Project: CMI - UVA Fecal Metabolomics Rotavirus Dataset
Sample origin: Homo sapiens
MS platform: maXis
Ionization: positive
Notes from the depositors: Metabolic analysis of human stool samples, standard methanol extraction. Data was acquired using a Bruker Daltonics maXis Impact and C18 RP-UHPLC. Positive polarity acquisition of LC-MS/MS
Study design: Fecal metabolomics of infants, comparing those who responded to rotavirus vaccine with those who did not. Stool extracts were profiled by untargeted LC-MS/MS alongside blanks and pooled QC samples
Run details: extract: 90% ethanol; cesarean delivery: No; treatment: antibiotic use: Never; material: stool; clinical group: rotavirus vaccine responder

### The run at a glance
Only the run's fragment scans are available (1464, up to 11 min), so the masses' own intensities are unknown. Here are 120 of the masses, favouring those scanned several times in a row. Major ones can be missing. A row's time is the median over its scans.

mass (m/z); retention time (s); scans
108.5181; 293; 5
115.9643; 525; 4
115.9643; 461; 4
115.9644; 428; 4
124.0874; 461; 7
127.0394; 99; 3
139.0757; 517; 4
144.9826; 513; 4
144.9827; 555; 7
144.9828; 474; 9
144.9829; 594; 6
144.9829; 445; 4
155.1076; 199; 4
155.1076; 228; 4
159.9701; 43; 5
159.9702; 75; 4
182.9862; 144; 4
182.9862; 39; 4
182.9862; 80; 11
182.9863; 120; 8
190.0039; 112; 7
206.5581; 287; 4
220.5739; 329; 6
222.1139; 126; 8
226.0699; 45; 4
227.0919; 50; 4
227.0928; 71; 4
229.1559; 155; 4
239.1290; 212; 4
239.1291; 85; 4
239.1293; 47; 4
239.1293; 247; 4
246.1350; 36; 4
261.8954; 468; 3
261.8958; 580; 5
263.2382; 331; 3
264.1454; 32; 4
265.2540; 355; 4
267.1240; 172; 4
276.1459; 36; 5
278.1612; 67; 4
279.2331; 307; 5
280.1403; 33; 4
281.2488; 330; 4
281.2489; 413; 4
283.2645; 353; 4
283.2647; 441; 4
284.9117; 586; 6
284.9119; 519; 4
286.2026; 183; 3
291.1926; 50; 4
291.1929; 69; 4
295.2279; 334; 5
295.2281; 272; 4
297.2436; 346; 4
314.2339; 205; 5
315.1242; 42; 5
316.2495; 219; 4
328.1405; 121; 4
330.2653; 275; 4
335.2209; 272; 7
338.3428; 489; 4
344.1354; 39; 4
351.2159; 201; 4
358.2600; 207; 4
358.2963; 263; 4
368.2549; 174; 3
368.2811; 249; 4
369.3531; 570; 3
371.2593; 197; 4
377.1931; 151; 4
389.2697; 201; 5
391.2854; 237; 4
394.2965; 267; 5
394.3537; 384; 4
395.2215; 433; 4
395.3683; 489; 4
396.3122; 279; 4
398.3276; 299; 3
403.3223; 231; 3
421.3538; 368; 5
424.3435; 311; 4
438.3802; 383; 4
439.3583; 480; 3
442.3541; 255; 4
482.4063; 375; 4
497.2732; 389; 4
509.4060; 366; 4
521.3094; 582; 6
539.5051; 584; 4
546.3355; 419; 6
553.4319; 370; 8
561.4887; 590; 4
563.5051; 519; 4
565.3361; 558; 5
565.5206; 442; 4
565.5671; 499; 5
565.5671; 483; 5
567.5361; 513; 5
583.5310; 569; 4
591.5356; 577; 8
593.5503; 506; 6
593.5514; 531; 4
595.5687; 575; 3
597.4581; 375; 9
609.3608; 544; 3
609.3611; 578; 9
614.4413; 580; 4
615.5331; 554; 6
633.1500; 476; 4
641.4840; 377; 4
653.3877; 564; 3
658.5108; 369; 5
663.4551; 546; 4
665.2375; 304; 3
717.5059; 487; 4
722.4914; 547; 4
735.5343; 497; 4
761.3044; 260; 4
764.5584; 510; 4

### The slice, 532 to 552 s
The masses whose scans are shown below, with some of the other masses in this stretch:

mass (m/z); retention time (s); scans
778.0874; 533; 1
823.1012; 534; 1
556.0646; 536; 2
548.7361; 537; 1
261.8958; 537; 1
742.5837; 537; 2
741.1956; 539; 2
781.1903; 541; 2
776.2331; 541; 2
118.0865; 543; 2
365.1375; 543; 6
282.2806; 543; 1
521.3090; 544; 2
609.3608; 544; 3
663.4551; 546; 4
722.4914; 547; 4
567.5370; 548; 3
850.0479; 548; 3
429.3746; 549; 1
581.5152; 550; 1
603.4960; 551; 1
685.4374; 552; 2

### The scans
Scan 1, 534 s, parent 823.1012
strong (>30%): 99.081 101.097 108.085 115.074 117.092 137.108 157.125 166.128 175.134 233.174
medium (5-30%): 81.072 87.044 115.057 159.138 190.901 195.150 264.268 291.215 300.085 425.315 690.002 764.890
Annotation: Small ions: 137.108 C8H13N2+, 117.092 C6H13O2+, 101.097 C6H13O+, 99.081 C6H11O+, 87.044 C4H7O2+.

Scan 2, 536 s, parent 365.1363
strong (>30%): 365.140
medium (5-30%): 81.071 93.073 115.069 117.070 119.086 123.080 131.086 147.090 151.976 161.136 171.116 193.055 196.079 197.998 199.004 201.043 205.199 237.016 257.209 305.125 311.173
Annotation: Tentative composition C20H22NaO5+. This scan alone may not settle the call.

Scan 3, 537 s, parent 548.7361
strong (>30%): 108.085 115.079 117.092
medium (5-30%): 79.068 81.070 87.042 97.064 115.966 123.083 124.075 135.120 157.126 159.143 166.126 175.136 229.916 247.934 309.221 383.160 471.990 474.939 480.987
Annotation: Small ions: 117.092 C6H13O2+, 81.070 C6H9+.

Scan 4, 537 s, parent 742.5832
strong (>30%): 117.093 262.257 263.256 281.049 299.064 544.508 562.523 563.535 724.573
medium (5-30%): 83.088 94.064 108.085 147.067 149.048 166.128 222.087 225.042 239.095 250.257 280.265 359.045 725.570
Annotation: Losses from the precursor: H2O to 724.573.

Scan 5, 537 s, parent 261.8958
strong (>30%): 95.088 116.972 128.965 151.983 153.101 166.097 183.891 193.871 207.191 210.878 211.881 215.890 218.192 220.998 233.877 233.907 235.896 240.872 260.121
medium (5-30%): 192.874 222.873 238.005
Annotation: Likely inorganic or metal-containing ion.

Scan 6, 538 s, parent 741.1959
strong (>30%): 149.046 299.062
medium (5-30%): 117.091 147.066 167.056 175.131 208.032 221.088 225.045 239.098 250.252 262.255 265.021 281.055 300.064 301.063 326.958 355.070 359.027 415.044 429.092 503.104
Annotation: Likely siloxane background ion.

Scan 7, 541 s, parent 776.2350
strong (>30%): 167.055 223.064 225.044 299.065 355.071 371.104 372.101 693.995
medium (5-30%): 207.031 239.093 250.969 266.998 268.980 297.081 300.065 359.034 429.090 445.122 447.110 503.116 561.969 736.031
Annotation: Likely siloxane background ion.

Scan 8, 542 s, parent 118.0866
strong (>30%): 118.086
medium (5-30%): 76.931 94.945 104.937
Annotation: Ion formula C5H12NO2+; adduct and structure open. This scan alone may not settle the call.

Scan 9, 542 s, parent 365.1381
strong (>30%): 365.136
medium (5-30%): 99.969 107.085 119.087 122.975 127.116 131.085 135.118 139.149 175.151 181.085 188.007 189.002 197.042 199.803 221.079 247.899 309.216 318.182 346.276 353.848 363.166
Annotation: Tentative composition C20H22NaO5+. This scan alone may not settle the call.

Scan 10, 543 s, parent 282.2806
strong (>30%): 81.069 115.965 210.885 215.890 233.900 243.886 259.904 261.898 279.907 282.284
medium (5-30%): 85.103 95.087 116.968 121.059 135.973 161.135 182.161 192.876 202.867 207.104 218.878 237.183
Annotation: Small ions: 81.069 C6H9+.

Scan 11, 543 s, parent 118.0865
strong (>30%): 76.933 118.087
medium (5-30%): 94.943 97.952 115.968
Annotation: Ion formula C5H12NO2+; adduct and structure open.

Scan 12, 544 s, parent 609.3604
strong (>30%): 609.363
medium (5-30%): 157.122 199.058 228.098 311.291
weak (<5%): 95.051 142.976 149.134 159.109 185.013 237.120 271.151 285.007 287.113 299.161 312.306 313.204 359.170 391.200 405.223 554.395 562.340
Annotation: Small ions: 149.134 C11H17+.

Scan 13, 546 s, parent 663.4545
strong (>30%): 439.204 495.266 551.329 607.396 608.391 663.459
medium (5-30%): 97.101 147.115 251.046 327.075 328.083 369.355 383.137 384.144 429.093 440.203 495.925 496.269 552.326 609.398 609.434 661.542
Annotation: Ion formula C42H64O4P+; adduct and structure open. This scan alone may not settle the call.

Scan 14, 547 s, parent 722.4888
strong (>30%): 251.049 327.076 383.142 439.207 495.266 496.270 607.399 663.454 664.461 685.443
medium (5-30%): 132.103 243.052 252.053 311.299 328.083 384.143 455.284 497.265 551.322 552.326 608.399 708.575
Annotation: Tentative composition C44H69NO5P+.
Fragment ions:
251.049 C12H12O4P+
383.142 C22H24O4P+
439.207 C26H32O4P+
495.266 C30H40O4P+
552.326 C33H47NO4P+ (C11H22O lost)
608.399 C38H57O4P+•
663.454 C42H64O4P+ (C2H5NO lost)
664.461 C42H65O4P+•

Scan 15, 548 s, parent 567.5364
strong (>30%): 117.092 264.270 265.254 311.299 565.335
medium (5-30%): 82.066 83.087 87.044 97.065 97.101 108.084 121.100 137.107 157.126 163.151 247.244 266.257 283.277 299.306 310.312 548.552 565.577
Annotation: Tentative composition C36H71O4+. This scan alone may not settle the call. Much of the strong signal is not assigned to this ion.

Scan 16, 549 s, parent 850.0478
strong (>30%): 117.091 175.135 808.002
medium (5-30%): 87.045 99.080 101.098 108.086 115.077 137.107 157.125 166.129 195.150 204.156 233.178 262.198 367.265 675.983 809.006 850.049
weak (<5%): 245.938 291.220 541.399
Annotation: Losses from the precursor: C3H6 to 808.002. Small ions: 137.107 C8H13N2+, 87.045 C4H7O2+.

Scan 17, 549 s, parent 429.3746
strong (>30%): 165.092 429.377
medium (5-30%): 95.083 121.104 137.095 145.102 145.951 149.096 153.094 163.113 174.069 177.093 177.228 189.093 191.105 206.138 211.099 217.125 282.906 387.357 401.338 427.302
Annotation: Ion formula C29H49O2+; adduct and structure open.

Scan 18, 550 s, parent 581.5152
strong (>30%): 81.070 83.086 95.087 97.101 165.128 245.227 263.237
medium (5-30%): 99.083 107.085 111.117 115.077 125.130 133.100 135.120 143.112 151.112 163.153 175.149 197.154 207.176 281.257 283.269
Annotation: Tentative composition C36H69O5+. This scan alone may not settle the call.

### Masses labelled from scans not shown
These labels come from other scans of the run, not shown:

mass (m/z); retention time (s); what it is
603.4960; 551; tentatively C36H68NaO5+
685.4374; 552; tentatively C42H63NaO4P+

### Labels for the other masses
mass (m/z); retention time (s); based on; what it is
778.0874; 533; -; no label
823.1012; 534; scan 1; no label
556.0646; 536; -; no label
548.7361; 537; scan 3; no label
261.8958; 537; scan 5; probably an inorganic or metal-containing ion
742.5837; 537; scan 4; no label
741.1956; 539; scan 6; probably a siloxane background ion
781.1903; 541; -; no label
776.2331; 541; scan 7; probably a siloxane background ion
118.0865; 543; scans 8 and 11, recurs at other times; probably C5H12NO2+ (perhaps background, or a peak's tail)
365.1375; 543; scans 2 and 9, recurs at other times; tentatively C20H22NaO5+ (perhaps background, or a peak's tail)
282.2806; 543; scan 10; no label
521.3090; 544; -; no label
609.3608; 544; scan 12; no label
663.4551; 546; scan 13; probably C42H64O4P+
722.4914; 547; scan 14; tentatively C44H69NO5P+
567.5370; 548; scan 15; tentatively C36H71O4+ (the spectrum may be mixed)
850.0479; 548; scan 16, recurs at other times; no label (perhaps background, or a peak's tail)
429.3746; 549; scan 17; probably C29H49O2+
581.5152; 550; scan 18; tentatively C36H69O5+